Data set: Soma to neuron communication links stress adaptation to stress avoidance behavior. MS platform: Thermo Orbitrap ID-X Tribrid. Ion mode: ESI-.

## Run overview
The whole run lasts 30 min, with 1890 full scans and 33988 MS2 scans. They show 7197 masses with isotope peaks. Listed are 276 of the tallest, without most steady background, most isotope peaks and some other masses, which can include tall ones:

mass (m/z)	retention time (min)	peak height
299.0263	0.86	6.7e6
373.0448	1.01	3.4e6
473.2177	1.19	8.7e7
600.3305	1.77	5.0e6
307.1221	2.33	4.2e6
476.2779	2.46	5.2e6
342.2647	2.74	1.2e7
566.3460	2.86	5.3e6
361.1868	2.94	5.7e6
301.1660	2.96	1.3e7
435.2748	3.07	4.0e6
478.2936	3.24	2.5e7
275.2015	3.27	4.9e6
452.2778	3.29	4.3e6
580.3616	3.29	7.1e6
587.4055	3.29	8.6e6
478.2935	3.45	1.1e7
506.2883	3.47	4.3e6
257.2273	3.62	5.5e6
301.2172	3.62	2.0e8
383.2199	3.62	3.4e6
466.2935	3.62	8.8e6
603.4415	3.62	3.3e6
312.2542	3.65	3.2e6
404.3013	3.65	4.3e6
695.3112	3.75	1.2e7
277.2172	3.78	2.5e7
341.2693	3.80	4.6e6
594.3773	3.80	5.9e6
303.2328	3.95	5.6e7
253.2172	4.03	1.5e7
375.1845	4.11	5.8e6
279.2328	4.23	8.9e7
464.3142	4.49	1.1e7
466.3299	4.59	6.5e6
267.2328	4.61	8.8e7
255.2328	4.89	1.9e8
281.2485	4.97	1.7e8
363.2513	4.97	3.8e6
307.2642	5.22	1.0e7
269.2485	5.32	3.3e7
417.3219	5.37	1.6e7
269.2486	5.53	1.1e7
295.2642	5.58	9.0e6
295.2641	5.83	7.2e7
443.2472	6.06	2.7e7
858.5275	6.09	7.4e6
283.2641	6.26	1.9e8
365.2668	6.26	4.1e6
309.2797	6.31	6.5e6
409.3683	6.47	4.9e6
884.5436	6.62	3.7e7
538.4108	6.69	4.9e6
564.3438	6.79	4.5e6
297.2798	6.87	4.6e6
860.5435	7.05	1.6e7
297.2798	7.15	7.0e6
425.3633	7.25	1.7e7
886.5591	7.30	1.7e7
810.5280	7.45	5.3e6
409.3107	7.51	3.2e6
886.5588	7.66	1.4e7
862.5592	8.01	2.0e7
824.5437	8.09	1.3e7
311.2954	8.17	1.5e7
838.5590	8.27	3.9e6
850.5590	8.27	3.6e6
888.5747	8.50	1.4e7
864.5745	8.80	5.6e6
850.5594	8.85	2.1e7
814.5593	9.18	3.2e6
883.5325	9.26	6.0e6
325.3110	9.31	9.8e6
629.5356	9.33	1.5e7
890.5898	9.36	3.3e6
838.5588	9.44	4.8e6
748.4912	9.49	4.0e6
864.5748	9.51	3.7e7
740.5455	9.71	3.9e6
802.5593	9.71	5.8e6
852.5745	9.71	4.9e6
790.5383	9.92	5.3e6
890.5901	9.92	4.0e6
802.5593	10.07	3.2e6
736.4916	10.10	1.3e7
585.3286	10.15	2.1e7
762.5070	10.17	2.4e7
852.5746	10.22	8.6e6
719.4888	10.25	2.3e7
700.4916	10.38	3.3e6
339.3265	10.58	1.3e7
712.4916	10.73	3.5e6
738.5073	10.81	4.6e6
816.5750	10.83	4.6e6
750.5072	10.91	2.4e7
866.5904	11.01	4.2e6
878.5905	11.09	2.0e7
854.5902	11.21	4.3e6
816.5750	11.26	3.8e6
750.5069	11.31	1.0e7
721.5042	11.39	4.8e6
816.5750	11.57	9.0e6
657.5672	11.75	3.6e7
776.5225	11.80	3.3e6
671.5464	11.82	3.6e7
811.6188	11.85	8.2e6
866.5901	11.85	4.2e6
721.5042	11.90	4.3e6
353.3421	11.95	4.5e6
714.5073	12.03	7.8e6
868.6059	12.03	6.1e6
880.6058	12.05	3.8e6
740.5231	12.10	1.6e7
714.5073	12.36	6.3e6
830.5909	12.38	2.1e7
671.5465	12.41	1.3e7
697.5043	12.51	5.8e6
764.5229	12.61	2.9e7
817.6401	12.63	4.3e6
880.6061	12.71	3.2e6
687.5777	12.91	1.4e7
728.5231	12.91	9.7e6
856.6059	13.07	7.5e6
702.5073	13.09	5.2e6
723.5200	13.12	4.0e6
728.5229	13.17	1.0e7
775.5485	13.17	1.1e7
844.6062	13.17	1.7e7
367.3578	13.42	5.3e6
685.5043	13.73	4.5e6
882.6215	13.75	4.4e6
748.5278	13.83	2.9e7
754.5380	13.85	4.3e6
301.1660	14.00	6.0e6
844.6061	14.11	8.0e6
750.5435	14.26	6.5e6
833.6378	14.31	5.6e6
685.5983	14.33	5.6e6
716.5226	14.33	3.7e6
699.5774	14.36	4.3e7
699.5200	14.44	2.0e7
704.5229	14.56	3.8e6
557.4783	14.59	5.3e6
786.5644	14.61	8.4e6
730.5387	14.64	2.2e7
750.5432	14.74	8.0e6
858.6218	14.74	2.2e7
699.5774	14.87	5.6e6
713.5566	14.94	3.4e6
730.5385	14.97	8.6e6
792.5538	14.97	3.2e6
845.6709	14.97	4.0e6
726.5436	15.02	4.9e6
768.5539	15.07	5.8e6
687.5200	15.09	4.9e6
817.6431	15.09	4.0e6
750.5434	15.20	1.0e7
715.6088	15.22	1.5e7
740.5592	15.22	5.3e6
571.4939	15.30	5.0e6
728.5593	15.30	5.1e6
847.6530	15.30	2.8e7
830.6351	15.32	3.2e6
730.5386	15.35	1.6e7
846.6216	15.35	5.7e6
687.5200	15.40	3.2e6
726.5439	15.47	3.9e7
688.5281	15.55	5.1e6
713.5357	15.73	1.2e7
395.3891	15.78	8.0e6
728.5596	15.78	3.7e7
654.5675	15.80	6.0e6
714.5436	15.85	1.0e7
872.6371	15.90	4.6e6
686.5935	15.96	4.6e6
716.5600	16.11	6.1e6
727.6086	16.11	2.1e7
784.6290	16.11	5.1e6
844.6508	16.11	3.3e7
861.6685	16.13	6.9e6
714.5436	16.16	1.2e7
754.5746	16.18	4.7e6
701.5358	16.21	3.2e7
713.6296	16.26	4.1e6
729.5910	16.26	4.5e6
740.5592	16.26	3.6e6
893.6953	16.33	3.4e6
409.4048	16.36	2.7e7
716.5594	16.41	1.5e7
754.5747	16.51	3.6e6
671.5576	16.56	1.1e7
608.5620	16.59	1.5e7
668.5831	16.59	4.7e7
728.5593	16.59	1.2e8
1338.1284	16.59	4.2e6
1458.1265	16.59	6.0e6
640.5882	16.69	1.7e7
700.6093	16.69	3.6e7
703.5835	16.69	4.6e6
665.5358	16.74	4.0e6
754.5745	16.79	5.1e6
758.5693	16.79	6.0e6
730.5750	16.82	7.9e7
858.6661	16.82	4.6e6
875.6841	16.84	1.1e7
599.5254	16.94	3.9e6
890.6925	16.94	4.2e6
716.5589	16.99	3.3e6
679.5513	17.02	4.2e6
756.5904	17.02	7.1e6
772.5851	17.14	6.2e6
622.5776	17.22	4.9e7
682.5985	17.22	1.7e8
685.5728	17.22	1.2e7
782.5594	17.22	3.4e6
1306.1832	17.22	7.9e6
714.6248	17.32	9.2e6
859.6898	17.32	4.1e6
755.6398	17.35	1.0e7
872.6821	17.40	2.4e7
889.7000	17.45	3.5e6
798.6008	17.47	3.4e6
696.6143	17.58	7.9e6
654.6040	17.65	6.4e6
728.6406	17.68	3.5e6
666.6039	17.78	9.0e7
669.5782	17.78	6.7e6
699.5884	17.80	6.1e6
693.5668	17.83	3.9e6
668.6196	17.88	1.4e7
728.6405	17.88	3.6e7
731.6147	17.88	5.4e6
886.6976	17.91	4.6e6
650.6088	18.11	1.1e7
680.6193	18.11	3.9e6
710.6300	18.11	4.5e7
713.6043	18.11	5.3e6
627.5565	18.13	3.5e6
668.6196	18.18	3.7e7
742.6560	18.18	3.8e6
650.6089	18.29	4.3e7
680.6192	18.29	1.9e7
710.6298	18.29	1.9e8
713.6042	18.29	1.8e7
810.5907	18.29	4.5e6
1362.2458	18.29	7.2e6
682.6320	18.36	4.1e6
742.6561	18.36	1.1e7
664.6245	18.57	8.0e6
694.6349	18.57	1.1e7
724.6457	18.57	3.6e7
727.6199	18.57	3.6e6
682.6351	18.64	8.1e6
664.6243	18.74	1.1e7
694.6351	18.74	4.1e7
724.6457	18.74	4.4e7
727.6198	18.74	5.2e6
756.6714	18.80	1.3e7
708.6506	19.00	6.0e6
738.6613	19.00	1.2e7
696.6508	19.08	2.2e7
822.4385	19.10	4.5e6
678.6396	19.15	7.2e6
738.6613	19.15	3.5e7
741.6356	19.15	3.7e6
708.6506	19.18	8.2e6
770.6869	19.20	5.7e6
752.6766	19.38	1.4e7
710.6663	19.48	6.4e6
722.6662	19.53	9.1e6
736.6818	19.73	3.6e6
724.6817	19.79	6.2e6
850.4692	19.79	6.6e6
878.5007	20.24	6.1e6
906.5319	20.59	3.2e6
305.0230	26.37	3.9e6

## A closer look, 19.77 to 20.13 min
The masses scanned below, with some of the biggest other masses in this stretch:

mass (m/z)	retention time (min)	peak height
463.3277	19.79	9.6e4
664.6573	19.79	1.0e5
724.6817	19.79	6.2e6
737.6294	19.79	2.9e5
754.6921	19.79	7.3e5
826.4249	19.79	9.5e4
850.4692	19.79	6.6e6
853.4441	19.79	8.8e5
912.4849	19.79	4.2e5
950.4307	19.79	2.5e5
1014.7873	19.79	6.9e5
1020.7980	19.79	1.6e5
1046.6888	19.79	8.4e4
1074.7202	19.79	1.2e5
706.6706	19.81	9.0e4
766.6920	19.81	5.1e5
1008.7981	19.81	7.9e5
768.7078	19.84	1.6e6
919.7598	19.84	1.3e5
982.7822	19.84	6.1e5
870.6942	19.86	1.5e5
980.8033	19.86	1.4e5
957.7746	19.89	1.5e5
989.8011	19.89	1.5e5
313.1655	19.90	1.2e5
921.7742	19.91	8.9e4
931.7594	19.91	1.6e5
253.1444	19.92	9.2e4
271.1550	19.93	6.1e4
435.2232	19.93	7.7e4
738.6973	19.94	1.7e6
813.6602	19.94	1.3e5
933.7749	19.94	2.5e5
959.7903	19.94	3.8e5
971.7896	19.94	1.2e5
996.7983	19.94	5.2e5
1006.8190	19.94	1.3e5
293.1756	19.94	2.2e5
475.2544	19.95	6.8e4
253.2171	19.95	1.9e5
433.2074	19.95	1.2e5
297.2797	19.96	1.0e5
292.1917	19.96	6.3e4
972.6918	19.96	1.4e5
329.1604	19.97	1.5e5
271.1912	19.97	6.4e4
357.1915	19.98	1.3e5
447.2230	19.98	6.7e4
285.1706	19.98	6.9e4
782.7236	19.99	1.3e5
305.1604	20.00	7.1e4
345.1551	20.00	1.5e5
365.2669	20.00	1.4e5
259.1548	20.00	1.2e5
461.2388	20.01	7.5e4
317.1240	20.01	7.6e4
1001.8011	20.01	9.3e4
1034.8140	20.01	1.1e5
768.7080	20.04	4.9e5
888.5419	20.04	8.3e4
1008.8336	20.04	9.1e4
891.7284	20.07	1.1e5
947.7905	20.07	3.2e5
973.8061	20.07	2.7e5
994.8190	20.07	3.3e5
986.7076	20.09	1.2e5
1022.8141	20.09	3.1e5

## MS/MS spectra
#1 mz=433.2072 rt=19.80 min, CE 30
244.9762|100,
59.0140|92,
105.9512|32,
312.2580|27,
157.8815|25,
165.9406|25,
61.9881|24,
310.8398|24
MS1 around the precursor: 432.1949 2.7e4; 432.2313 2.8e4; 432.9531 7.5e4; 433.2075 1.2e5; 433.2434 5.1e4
Best ion formula, uncertain: C20H33O10-. This scan alone may not settle the call. Much of the strong signal is not assigned to this ion. The spectrum may be mixed.

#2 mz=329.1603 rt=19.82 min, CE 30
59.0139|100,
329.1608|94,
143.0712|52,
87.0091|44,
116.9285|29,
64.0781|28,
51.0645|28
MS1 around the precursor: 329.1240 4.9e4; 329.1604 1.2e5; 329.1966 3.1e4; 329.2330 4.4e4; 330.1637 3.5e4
Composition C16H25O7-; not identified further. This scan alone may not settle the call. Estimated probability 0.92.
Peak formulas, by exact mass: 329.1608 precursor | 143.0712 C7H11O3- | 87.0091 C3H3O3- | 59.0139 C2H3O2-

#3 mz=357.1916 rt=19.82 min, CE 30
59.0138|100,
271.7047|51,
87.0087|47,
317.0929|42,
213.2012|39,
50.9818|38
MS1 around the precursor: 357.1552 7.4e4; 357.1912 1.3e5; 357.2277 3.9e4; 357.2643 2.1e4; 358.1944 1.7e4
Composition C18H29O7-; not identified further. This scan alone may not settle the call. Much of the strong signal is not assigned to this ion. The spectrum may be mixed.

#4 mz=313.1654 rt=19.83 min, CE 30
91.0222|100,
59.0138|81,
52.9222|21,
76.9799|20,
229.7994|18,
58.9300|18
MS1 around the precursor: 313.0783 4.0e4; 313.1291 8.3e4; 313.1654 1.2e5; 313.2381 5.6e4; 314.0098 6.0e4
Composition C16H25O6-; not identified further. Another ion of the same compound would help confirm this. Much of the strong signal is not assigned to this ion. The spectrum may be mixed.

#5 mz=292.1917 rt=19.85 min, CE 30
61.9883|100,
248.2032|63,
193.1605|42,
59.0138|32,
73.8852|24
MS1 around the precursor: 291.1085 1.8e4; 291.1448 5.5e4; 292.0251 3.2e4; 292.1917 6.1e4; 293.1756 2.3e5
Best ion formula, uncertain: C17H26NO3-. Another ion of the same compound would help confirm this. Estimated probability 0.74. The spectrum may be mixed.
Peak formulas, by exact mass: 193.1605 C13H21O- (C4H5NO2 lost) | 59.0138 C2H3O2-

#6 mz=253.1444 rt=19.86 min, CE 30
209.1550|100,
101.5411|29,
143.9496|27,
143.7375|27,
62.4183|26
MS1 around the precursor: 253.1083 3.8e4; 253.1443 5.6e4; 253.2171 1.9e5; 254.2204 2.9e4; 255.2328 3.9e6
Composition C14H21O4-; not identified further. This scan alone may not settle the call. The spectrum may be mixed.

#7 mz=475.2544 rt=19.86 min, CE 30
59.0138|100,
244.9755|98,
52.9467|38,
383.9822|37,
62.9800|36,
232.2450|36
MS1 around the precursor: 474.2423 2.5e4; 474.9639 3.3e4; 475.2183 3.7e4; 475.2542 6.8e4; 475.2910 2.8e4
Best ion formula, uncertain: C23H39O10-. Another ion of the same compound would help confirm this. Much of the strong signal is not assigned to this ion. The spectrum may be mixed.

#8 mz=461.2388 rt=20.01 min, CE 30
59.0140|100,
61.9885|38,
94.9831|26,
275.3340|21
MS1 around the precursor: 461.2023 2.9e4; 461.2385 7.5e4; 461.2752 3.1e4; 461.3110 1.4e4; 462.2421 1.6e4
Best ion formula, uncertain: C22H37O10-. Estimated probability 0.62. The spectrum may be mixed.
Peak formulas, by exact mass: 59.0140 C2H3O2-

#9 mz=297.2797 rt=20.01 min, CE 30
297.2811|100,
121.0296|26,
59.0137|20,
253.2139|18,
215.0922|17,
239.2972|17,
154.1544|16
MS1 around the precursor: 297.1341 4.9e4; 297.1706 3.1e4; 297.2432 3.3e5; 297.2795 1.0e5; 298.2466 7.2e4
Best ion formula, uncertain: C19H37O2-. This scan alone may not settle the call. The spectrum may be mixed.

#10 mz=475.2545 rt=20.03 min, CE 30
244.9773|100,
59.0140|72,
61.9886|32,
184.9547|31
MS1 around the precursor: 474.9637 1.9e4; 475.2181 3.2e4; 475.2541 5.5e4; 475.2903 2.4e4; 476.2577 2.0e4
Best ion formula, uncertain: C23H39O10-. Another ion of the same compound would help confirm this. Much of the strong signal is not assigned to this ion. The spectrum may be mixed.

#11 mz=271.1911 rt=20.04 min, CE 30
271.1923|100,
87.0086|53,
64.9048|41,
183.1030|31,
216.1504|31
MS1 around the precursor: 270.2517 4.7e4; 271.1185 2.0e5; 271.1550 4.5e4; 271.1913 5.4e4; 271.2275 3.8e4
Composition C15H27O4-; not identified further. Estimated probability 0.95.
Peak formulas, by exact mass: 271.1923 precursor | 183.1030 C10H15O3- (C5H12O lost) | 87.0086 C3H3O3-

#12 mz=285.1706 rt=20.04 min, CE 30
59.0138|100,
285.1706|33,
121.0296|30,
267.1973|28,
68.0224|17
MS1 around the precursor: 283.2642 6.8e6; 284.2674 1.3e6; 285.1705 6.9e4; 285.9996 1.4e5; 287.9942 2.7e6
Best ion formula, uncertain: C15H25O5-. Estimated probability 0.59. The spectrum may be mixed.
Peak formulas, by exact mass: 285.1706 precursor | 121.0296 C7H5O2- | 59.0138 C2H3O2-

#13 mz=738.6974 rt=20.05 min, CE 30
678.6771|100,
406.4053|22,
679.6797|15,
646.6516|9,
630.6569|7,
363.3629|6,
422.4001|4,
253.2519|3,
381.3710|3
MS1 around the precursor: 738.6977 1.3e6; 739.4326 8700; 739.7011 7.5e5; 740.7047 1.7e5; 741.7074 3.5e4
A weak lead: Cer 44:0;O2, C44H89NO3, [M+CH3COO]-. Estimated probability 0.62.
Peak formulas, by exact mass: 678.6771 C44H88NO3- (C2H4O2 lost) | 646.6516 C43H84NO2- (C3H8O3 lost) | 630.6569 C43H84NO- | 422.4001 C27H52NO2- | 406.4053 C27H52NO- | 363.3629 C25H47O-

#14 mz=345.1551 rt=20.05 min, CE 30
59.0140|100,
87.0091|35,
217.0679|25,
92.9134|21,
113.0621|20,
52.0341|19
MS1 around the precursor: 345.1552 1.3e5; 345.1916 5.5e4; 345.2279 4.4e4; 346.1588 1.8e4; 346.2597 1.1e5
Composition C16H25O8-; not identified further. This scan alone may not settle the call. Estimated probability 0.95.
Peak formulas, by exact mass: 87.0091 C3H3O3- | 59.0140 C2H3O2-

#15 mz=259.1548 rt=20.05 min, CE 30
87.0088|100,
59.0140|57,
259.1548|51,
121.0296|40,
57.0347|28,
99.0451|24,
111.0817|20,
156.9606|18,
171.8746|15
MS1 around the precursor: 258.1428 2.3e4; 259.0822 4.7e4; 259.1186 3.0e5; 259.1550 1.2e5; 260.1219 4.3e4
Composition C13H23O5-; not identified further. Estimated probability 1.00.
Peak formulas, by exact mass: 259.1548 precursor | 121.0296 C7H5O2- | 111.0817 C7H11O- | 99.0451 C5H7O2- | 87.0088 C3H3O3- | 59.0140 C2H3O2- | 57.0347 C3H5O-

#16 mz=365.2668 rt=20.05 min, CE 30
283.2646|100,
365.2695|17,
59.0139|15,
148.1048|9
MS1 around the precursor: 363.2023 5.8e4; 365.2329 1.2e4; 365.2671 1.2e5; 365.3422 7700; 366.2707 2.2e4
Best ion formula, uncertain: C20H38NaO4-. Another ion of the same compound would help confirm this. Estimated probability 0.85.
Peak formulas, by exact mass: 365.2695 precursor | 283.2646 C18H35O2- (C2H3NaO2 lost) | 59.0139 C2H3O2-

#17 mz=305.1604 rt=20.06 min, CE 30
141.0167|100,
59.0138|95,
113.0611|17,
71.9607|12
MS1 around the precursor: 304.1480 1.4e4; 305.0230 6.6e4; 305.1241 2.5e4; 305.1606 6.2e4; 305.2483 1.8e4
Composition C14H25O7-; not identified further. Another ion of the same compound would help confirm this. Much of the strong signal is not assigned to this ion. The spectrum may be mixed.

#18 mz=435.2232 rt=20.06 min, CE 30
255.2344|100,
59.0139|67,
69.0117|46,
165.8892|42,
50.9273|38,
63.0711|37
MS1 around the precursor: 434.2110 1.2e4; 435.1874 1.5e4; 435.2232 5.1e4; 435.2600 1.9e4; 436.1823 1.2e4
Best ion formula, uncertain: C20H35O10-. This scan alone may not settle the call. The spectrum may be mixed.

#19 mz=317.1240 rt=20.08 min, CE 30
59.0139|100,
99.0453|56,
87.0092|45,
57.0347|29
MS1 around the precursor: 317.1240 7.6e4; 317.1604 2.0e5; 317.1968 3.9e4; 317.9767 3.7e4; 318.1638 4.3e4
Composition C14H21O8-; not identified further. Estimated probability 0.95.
Peak formulas, by exact mass: 99.0453 C5H7O2- | 87.0092 C3H3O3- | 59.0139 C2H3O2- | 57.0347 C3H5O-

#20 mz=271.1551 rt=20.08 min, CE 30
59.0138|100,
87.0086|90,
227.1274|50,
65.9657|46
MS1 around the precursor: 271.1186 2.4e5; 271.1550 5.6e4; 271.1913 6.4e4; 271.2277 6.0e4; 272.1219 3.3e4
Best ion formula, uncertain: C14H23O5-. This scan alone may not settle the call. Estimated probability 0.86. The spectrum may be mixed.
Peak formulas, by exact mass: 87.0086 C3H3O3- | 59.0138 C2H3O2-

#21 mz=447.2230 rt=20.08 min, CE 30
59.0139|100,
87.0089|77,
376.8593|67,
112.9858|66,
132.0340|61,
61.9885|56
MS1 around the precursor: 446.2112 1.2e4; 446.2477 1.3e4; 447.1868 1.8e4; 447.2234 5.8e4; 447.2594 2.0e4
Best ion formula, uncertain: C21H35O10-. Much of the strong signal is not assigned to this ion.

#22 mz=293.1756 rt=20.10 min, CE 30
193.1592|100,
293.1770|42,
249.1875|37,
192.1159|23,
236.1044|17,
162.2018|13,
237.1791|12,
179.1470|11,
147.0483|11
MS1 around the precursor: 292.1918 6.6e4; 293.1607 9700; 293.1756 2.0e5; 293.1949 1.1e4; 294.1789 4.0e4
Likely formula C17H26O4 ([M-H]-, ion C17H25O4-). This scan alone may not settle the call. Estimated probability 0.74.
Possible structures for C17H26O4 [M-H]- (probability): CC(C(=O)O)C(=O)OC1(C(C)C)C2CC3CC(C2)CC1C3, p=0.08 | CC(C(=O)O)C(=O)OC1(C(C)C)CC2CC1C1CCCC21, p=0.05 | none of these, p=0.87
Peak formulas, by exact mass: 293.1770 precursor | 236.1044 C13H16O4-• | 193.1592 C13H21O- | 192.1159 C12H16O2-•

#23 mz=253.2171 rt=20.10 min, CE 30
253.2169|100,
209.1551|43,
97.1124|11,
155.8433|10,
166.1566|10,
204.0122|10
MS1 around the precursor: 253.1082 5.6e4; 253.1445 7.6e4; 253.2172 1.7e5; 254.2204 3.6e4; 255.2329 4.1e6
Likely formula C16H30O2 ([M-H]-, ion C16H29O2-). Estimated probability 0.77. The spectrum may be mixed.
Peak formulas, by exact mass: 253.2169 precursor | 209.1551 C13H21O2- (C3H8 lost)

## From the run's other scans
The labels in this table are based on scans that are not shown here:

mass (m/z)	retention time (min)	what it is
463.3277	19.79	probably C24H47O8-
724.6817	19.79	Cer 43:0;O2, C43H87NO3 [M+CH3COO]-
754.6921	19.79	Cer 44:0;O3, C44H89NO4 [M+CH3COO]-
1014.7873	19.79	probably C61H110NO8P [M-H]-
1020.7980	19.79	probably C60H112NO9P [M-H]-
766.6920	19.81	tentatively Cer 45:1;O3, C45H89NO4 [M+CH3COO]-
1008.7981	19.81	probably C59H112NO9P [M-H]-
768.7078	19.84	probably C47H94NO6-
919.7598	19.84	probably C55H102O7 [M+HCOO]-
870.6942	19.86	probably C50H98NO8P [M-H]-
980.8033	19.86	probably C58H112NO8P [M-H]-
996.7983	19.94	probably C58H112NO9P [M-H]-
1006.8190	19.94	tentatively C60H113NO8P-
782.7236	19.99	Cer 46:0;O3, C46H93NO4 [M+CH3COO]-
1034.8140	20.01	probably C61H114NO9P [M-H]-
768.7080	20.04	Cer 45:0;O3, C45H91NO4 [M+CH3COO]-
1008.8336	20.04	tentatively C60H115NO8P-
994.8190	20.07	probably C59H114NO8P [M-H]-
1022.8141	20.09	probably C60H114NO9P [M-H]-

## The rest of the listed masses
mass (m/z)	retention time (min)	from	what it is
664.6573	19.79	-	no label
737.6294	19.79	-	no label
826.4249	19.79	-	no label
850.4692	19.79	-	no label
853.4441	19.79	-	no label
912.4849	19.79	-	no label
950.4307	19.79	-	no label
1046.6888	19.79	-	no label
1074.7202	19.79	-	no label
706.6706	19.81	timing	probably [M-H]- of the molecule that gives 766.6920 (tentatively Cer 45:1;O3)
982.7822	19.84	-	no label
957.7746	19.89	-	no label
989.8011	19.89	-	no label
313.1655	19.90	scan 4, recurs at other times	probably C16H25O6- (the spectrum may be mixed) (perhaps background, or a peak's tail)
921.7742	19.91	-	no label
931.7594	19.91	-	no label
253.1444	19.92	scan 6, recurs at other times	probably C14H21O4- (the spectrum may be mixed) (perhaps background, or a peak's tail)
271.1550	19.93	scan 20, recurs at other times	tentatively C14H23O5- (the spectrum may be mixed) (perhaps background, or a peak's tail)
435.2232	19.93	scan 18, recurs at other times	tentatively C20H35O10- (the spectrum may be mixed) (perhaps background, or a peak's tail)
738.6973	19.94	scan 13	tentatively Cer 44:0;O2, C44H89NO3 [M+CH3COO]-
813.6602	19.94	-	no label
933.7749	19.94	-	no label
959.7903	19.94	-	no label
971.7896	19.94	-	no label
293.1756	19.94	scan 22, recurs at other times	probably C17H26O4 [M-H]- (perhaps background, or a peak's tail)
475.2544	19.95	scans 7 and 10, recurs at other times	tentatively C23H39O10- (the spectrum may be mixed) (perhaps background, or a peak's tail)
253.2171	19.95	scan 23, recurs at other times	probably C16H30O2 [M-H]- (the spectrum may be mixed) (perhaps background, or a peak's tail)
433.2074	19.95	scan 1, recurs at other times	tentatively C20H33O10- (the spectrum may be mixed) (perhaps background, or a peak's tail)
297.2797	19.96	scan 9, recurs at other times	tentatively C19H37O2- (the spectrum may be mixed) (perhaps background, or a peak's tail)
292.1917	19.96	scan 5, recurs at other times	tentatively C17H26NO3- (the spectrum may be mixed) (perhaps background, or a peak's tail)
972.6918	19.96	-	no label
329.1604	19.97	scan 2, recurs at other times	probably C16H25O7- (perhaps background, or a peak's tail)
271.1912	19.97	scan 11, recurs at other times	C15H27O4- (perhaps background, or a peak's tail)
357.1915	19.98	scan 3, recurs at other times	probably C18H29O7- (the spectrum may be mixed) (perhaps background, or a peak's tail)
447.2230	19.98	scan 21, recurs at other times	tentatively C21H35O10- (the spectrum may be mixed) (perhaps background, or a peak's tail)
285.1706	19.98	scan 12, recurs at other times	tentatively C15H25O5- (the spectrum may be mixed) (perhaps background, or a peak's tail)
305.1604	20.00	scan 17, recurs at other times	probably C14H25O7- (the spectrum may be mixed) (perhaps background, or a peak's tail)
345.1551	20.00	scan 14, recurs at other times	probably C16H25O8- (perhaps background, or a peak's tail)
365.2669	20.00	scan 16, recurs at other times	tentatively C20H38NaO4- (perhaps background, or a peak's tail)
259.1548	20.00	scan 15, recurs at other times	C13H23O5- (perhaps background, or a peak's tail)
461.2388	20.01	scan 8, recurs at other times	tentatively C22H37O10- (the spectrum may be mixed) (perhaps background, or a peak's tail)
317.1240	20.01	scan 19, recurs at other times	C14H21O8- (perhaps background, or a peak's tail)
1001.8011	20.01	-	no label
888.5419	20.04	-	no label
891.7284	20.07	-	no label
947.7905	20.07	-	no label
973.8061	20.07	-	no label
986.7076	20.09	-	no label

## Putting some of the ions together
- At 19.81 min, 2 masses probably come from one molecule, tentatively Cer 45:1;O3 (C45H89NO4): 766.6920 [M+CH3COO]- and 706.6706 [M-H]-.